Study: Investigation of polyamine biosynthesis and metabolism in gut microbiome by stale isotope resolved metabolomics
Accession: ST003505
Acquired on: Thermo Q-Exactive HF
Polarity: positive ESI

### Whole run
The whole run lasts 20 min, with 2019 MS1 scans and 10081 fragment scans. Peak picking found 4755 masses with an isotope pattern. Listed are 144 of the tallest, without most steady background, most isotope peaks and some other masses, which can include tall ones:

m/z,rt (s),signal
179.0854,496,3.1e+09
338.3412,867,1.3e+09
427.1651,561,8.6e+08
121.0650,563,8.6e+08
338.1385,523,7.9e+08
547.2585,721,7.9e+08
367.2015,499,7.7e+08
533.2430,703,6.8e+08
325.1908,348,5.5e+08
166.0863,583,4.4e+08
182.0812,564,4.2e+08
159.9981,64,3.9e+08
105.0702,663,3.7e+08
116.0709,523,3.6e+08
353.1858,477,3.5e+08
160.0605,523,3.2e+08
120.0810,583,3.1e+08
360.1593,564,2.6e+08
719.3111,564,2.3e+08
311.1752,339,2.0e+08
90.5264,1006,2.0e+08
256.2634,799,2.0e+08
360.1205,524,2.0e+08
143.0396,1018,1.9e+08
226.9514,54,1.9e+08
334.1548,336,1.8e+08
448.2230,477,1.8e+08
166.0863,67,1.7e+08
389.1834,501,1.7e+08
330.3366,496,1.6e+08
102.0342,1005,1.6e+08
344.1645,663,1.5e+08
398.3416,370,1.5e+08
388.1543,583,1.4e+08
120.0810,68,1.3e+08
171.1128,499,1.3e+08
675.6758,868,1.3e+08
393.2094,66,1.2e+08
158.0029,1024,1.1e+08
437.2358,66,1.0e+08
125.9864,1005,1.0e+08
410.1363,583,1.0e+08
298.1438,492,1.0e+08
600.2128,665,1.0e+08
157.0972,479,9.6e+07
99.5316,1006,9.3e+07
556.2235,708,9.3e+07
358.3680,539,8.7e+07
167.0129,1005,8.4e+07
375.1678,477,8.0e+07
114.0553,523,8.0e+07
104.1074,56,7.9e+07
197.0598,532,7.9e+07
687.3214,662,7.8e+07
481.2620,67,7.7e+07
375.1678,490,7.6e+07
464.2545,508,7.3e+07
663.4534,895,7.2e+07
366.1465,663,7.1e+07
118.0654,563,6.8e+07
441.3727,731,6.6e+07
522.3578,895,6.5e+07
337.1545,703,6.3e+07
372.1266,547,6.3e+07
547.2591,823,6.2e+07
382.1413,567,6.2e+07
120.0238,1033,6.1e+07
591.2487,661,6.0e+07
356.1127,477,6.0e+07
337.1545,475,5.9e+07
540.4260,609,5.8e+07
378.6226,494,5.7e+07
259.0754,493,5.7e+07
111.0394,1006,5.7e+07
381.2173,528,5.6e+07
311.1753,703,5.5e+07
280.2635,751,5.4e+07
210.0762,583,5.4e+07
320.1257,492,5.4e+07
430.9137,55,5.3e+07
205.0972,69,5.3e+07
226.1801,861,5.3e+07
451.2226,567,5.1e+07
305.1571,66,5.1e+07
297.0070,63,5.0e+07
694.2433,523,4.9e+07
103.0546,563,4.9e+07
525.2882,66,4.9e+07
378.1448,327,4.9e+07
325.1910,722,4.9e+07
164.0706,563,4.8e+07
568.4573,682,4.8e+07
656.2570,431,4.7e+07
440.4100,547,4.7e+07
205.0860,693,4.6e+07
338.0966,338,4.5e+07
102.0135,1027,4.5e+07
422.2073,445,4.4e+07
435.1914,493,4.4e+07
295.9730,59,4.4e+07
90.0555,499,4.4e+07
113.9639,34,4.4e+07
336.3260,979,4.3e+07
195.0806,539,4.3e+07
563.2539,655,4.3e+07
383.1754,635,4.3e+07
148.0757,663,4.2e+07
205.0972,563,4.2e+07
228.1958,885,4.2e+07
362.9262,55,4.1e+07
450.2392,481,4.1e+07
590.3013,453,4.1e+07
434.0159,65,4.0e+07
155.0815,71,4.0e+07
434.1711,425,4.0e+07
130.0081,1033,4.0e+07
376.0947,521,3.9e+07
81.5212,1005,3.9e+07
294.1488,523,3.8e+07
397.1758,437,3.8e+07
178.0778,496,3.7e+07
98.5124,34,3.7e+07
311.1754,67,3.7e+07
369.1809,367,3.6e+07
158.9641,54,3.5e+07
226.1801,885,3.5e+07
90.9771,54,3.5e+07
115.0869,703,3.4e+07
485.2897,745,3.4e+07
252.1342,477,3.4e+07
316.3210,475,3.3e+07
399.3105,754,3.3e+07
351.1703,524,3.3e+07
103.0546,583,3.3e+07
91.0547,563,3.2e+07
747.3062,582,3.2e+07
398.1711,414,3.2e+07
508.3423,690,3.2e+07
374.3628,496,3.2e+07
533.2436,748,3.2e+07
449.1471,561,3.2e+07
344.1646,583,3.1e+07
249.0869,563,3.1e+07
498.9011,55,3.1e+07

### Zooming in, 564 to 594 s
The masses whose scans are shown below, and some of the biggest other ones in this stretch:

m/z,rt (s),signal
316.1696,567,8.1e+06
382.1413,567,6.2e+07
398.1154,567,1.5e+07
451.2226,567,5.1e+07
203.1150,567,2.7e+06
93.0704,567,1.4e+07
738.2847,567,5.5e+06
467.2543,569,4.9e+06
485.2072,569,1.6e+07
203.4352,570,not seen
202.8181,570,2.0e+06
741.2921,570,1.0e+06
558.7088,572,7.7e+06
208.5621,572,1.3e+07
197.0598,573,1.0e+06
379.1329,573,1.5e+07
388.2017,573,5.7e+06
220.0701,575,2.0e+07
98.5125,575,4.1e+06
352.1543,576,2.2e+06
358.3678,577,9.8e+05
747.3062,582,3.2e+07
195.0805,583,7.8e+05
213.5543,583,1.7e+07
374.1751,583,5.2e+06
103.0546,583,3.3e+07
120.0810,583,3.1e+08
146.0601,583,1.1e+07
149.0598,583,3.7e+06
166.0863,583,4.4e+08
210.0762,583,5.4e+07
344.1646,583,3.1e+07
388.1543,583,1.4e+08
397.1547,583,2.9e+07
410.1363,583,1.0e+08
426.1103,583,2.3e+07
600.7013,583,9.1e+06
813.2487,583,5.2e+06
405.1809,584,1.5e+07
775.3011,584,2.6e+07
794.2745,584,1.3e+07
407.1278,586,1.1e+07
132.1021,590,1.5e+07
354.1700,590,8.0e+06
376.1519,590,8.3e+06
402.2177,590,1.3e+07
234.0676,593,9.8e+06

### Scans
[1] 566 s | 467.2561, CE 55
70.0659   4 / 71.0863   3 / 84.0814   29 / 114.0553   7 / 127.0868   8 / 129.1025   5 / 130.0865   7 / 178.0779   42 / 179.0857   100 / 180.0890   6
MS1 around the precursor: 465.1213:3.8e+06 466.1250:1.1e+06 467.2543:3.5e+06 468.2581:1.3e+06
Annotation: The ion is C27H35N2O5+. (p = 0.99). Likely class: Fluorenes.
Fragment ions:
  m/z 179.0857 C14H11+
  m/z 178.0779 C14H10+•
  m/z 130.0865 C6H12NO2+
  m/z 129.1025 C6H13N2O+
  m/z 127.0868 C6H11N2O+
  m/z 114.0553 C5H8NO2+
  m/z 84.0814 C5H10N+
  m/z 70.0659 C4H8N+

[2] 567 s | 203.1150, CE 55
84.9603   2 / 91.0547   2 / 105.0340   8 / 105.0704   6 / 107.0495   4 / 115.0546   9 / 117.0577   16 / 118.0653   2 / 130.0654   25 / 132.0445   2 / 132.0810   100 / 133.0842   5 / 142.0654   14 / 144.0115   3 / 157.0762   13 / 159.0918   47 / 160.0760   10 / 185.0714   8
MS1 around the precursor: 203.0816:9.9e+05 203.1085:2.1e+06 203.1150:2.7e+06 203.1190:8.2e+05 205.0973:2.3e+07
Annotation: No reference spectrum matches. No confident formula. By mass alone: 159.0918 C10H11N2+, 157.0762 C10H9N2+, 105.0704 C8H9+. Commonly read as 159.0918 (tryptophan immonium), though other structures fit. The spectrum may be mixed.

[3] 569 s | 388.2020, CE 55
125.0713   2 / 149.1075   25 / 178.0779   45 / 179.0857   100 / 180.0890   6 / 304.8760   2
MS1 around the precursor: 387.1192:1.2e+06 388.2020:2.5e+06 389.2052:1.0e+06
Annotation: Level 4: C24H25N3O2 | [M+H]+.
Fragment ions:
  m/z 179.0857 C14H11+
  m/z 178.0779 C14H10+•
  m/z 149.1075 C9H13N2+

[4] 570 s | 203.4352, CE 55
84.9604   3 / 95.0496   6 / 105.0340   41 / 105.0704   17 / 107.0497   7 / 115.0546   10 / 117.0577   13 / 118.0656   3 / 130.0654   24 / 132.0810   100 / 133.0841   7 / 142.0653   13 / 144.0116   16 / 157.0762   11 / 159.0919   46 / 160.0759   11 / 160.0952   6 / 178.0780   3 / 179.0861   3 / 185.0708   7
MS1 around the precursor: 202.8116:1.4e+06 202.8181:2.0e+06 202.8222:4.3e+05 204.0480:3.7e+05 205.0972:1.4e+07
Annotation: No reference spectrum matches. No confident formula.

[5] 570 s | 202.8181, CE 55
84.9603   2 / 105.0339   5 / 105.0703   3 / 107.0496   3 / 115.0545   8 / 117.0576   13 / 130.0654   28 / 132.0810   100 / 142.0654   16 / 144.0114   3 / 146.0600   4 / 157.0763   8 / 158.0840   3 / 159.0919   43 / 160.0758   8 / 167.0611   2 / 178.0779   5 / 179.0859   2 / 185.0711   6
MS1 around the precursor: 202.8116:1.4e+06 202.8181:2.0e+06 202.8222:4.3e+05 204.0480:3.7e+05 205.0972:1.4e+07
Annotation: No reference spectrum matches. No confident formula. The spectrum may be mixed.

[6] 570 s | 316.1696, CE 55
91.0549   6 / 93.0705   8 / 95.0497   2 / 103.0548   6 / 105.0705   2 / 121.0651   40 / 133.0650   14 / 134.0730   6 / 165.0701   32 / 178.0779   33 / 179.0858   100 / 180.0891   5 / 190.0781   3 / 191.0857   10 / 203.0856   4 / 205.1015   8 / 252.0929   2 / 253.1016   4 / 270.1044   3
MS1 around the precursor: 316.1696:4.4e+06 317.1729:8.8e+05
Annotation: Tentative composition C22H22NO+. (p = 0.75).
Fragment ions:
  m/z 253.1016 C20H13+
  m/z 205.1015 C16H13+ (loss of C6H9NO)
  m/z 203.0856 C16H11+ (loss of C6H11NO)
  m/z 191.0857 C15H11+ (loss of C7H11NO)
  m/z 179.0858 C14H11+ (loss of C8H11NO)
  m/z 178.0779 C14H10+•
  m/z 165.0701 C13H9+ (loss of C9H13NO)
  m/z 133.0650 C9H9O+ (loss of C13H13N)
  m/z 121.0651 C8H9O+ (loss of C14H13N)
  m/z 103.0548 C8H7+
  m/z 93.0705 C7H9+
  m/z 91.0549 C7H7+

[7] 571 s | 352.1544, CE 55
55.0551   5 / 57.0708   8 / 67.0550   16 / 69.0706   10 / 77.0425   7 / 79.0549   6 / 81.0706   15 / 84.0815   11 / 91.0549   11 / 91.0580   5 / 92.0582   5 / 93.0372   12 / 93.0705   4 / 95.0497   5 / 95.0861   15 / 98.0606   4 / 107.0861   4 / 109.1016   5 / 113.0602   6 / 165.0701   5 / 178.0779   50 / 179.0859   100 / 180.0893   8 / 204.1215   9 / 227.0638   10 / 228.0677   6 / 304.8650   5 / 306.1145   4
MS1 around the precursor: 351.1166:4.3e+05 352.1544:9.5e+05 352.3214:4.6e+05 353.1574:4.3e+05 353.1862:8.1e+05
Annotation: The ion is C21H22NO4+. (p = 1.00). Likely class: Fluorenes.
Fragment ions:
  m/z 306.1145 C19H16NO3+ (loss of C2H6O)
  m/z 179.0859 C14H11+ (loss of C7H11NO4)
  m/z 178.0779 C14H10+•
  m/z 165.0701 C13H9+ (loss of C8H13NO4)
  m/z 113.0602 C6H9O2+
  m/z 109.1016 C8H13+
  m/z 107.0861 C8H11+
  m/z 95.0861 C7H11+
  m/z 95.0497 C6H7O+
  m/z 93.0705 C7H9+
  m/z 91.0549 C7H7+
  m/z 84.0815 C5H10N+
  m/z 81.0706 C6H9+
  m/z 79.0549 C6H7+
  m/z 69.0706 C5H9+
  m/z 67.0550 C5H7+
  m/z 57.0708 C4H9+
  m/z 55.0551 C4H7+

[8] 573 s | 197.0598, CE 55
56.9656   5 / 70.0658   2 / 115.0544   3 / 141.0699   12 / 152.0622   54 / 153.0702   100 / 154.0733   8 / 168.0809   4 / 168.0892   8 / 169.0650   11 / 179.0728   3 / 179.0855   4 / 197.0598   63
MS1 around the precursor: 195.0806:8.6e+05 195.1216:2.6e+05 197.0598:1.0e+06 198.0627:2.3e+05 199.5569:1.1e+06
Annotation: C13H9O2+; most likely C13H8O2 as [M+H]+. No structure assigned. (p = 0.93).
Fragment ions:
  m/z 197.0598 C13H9O2+ (precursor)
  m/z 169.0650 C12H9O+ (loss of CO)
  m/z 153.0702 C12H9+ (loss of CO2)
  m/z 152.0622 C12H8+•
  m/z 141.0699 C11H9+ (loss of C2O2)
Candidates for C13H8O2 [M+H]+, with the chance of each:
  6H-benzo[c]chromen-6-one, O=c1oc2ccccc2c2ccccc12 46%
  C=c1oc(=O)c2cccc3cccc1c32 6%
  something else 48%

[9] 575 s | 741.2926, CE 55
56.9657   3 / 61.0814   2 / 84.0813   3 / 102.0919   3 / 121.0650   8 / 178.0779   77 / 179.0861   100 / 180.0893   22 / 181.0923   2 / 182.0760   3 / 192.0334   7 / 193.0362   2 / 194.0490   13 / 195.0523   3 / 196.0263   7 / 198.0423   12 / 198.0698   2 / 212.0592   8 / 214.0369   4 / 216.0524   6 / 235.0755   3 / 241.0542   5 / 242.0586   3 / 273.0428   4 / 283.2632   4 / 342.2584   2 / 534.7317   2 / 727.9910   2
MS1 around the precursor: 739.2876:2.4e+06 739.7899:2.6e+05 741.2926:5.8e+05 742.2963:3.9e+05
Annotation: Tentative composition C46H42N2NaO6+. This ion alone may not settle the call. (p = 0.65).
Fragment ions:
  m/z 198.0423 C11H6N2O2+•
  m/z 179.0861 C14H11+
  m/z 178.0779 C14H10+•
  m/z 121.0650 C8H9O+

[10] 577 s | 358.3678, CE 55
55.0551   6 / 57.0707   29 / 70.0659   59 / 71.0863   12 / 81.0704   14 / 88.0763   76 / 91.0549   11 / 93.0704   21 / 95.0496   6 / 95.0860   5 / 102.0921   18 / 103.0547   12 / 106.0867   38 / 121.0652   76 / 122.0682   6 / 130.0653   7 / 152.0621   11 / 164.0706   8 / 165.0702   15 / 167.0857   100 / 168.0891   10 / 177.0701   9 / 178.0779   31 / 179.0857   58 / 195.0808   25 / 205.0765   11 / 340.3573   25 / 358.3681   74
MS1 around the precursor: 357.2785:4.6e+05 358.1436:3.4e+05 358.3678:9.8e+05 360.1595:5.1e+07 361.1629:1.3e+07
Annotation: The ion is C22H48NO2+.

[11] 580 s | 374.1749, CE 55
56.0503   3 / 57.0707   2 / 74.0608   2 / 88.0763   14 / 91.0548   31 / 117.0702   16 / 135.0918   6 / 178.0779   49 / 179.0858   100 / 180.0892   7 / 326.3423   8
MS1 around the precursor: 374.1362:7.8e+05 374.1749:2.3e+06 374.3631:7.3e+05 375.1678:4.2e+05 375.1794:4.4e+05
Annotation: The ion is C24H24NO3+. (p = 0.93). Likely class: Fluorenes.
Fragment ions:
  m/z 179.0858 C14H11+ (loss of C10H13NO3)
  m/z 178.0779 C14H10+•
  m/z 117.0702 C9H9+
  m/z 91.0548 C7H7+
  m/z 88.0763 C4H10NO+
Candidates for C24H23NO3 [M+H]+, with the chance of each:
  O=C(NC(CO)Cc1ccccc1)OCC1c2ccccc2-c2ccccc21 10%
  something else 90%

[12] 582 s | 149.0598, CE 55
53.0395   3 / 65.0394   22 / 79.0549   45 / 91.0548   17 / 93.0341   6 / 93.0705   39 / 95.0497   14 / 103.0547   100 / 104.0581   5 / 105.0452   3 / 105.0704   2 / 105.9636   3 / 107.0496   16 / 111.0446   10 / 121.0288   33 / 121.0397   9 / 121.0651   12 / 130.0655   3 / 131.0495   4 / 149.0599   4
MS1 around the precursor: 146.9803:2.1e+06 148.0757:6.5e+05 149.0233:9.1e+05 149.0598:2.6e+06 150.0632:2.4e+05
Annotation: The ion is C9H9O2+. (p = 1.00).
Fragment ions:
  m/z 149.0599 C9H9O2+ (precursor)
  m/z 131.0495 C9H7O+ (loss of H2O)
  m/z 121.0651 C8H9O+ (loss of CO)
  m/z 121.0288 C7H5O2+ (loss of C2H4)
  m/z 111.0446 C6H7O2+ (loss of C3H2)
  m/z 107.0496 C7H7O+ (loss of C2H2O)
  m/z 103.0547 C8H7+ (loss of CH2O2)
  m/z 95.0497 C6H7O+ (loss of C3H2O)
  m/z 93.0705 C7H9+ (loss of C2O2)
  m/z 93.0341 C6H5O+ (loss of C3H4O)
  m/z 91.0548 C7H7+ (loss of C2H2O2)
  m/z 79.0549 C6H7+ (loss of C3H2O2)
  m/z 65.0394 C5H5+ (loss of C4H4O2)

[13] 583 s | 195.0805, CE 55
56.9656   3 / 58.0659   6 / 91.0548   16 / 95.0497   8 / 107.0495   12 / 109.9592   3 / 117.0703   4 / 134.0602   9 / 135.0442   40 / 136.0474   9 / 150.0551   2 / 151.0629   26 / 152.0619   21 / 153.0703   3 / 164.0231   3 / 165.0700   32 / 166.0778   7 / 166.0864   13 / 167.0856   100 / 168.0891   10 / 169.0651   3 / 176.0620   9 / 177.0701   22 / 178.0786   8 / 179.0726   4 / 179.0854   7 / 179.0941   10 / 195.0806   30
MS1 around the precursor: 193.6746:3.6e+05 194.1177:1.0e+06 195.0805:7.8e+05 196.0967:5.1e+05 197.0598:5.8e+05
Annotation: C14H11O+; most likely C14H10O as [M+H]+. No structure assigned. (p = 0.72).
Fragment ions:
  m/z 195.0806 C14H11O+ (precursor)
  m/z 177.0701 C14H9+ (loss of H2O)
  m/z 167.0856 C13H11+ (loss of CO)
  m/z 165.0700 C13H9+ (loss of CH2O)
  m/z 152.0619 C12H8+•
  m/z 107.0495 C7H7O+ (loss of C7H4)
  m/z 95.0497 C6H7O+ (loss of C8H4)
  m/z 91.0548 C7H7+ (loss of C7H4O)
Candidates for C14H10O [M+H]+, with the chance of each:
  9-phenanthrol, Oc1cc2ccccc2c2ccccc12 6%
  9,10-epoxy-9,10-dihydrophenanthrene, c1ccc2c(c1)-c1ccccc1C1OC21 4%
  1-Hydroxyphenanthrene, Oc1cccc2c1ccc1ccccc12 3%
  something else 87%

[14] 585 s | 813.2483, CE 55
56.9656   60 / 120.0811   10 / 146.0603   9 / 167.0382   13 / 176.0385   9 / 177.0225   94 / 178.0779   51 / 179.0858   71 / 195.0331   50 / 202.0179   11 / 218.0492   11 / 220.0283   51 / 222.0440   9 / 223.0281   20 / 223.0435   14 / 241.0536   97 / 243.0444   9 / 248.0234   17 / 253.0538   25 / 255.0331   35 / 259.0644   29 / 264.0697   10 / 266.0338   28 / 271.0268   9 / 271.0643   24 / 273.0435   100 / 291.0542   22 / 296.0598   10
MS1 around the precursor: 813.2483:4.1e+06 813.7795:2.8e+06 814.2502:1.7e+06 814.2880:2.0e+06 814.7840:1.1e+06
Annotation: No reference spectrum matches. No confident formula. By mass alone: 146.0603 C9H8NO+, 120.0811 C8H10N+.

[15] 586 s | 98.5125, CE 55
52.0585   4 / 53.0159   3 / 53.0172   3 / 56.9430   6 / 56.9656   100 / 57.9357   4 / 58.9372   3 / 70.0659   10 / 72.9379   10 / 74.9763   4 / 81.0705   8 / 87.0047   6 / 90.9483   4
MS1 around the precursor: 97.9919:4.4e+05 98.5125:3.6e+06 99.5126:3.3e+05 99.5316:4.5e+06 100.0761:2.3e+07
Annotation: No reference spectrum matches. No confident formula.

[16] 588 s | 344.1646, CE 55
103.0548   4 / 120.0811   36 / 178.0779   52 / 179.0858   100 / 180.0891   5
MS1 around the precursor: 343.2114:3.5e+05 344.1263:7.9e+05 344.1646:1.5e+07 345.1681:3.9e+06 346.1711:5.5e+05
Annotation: The ion is C23H22NO2+. (p = 0.95).
Fragment ions:
  m/z 179.0858 C14H11+ (loss of C9H11NO2)
  m/z 178.0779 C14H10+•
  m/z 120.0811 C8H10N+

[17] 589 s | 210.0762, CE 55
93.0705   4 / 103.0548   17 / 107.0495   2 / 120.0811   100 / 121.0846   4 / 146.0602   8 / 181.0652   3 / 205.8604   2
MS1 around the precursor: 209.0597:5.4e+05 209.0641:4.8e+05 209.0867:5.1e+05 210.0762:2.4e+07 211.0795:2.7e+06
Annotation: The ion is C10H12NO4+. (p = 1.00). Likely class: Carboxylic acids and derivatives.
Fragment ions:
  m/z 146.0602 C9H8NO+ (loss of CH2O2 + H2O)
  m/z 120.0811 C8H10N+ (loss of C2H2O4)
  m/z 103.0548 C8H7+ (loss of C2H5NO4)

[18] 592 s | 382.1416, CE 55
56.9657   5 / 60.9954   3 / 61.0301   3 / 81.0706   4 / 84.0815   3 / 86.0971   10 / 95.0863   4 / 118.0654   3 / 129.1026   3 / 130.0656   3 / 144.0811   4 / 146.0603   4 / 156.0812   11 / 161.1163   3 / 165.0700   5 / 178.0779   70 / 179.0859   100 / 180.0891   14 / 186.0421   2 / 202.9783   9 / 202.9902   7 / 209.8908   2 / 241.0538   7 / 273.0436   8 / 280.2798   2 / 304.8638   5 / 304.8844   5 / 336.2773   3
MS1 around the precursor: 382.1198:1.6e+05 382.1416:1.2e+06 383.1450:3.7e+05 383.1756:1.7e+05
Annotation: C23H21NNaO3+; most likely C23H21NO3 as [M+Na]+. No structure assigned. (p = 0.90). Likely class: Fluorenes. This ion alone may not settle the call.
Fragment ions:
  m/z 179.0859 C14H11+
  m/z 178.0779 C14H10+•
  m/z 165.0700 C13H9+
  m/z 156.0812 C11H10N+
  m/z 95.0863 C7H11+
  m/z 86.0971 C5H12N+
  m/z 81.0706 C6H9+

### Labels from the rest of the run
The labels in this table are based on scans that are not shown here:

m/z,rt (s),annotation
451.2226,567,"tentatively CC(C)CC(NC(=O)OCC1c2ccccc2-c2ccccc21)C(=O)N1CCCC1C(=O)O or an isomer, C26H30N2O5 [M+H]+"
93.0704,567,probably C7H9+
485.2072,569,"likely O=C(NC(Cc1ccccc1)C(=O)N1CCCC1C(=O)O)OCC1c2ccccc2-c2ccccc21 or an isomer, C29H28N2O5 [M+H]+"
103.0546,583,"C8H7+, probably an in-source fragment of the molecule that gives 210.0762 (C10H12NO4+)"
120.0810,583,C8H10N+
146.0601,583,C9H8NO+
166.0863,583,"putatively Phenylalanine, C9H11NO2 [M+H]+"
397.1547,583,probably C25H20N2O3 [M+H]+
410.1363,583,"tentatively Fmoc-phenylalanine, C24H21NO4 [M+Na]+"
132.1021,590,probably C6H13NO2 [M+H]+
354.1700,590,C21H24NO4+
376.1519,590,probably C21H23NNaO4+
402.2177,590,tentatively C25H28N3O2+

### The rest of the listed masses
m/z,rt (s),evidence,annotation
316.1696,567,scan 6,tentatively C22H22NO+
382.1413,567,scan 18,probably C23H21NO3 [M+Na]+
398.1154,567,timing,probably [M+K]+ of the molecule that gives 382.1413 (C23H21NO3)
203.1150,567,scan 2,unknown
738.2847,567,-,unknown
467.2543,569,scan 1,C27H35N2O5+
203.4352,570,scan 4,unknown
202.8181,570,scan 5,unknown
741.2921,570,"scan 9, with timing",probably [2M+Na]+ of the molecule that gives 382.1413 (C23H21NO3)
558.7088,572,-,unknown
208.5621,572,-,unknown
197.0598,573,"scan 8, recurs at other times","probably C13H8O2 [M+H]+ (perhaps background, or a peak's tail)"
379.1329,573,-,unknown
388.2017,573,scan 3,probably C24H25N3O2 [M+H]+
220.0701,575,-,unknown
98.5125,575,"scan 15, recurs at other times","unknown (perhaps background, or a peak's tail)"
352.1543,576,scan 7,C21H22NO4+
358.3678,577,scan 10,probably C22H48NO2+
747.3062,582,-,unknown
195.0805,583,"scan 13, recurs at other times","probably C14H10O [M+H]+ (perhaps background, or a peak's tail)"
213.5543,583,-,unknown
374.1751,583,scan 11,C24H24NO3+
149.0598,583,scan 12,C9H9O2+
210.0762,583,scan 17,C10H12NO4+
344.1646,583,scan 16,C23H22NO2+
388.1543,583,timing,probably [M+H]+ of the molecule that gives 410.1363 (tentatively Fmoc-phenylalanine)
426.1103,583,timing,probably [M+K]+ of the molecule that gives 410.1363 (tentatively Fmoc-phenylalanine)
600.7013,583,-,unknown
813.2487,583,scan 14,unknown
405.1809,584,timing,probably [M+NH4]+ of the molecule that gives 410.1363 (tentatively Fmoc-phenylalanine)
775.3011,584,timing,probably [2M+H]+ of the molecule that gives 410.1363 (tentatively Fmoc-phenylalanine)
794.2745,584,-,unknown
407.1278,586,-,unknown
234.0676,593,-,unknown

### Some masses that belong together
- At 567 s, 3 masses probably come from one molecule, C23H21NO3: 382.1413 [M+Na]+, 398.1154 [M+K]+ and 741.2921 [2M+Na]+.
- At 583 s, 5 masses probably come from one molecule, tentatively Fmoc-phenylalanine (C24H21NO4): 410.1363 [M+Na]+, 388.1543 [M+H]+, 405.1809 [M+NH4]+, 426.1103 [M+K]+ and 775.3011 [2M+H]+.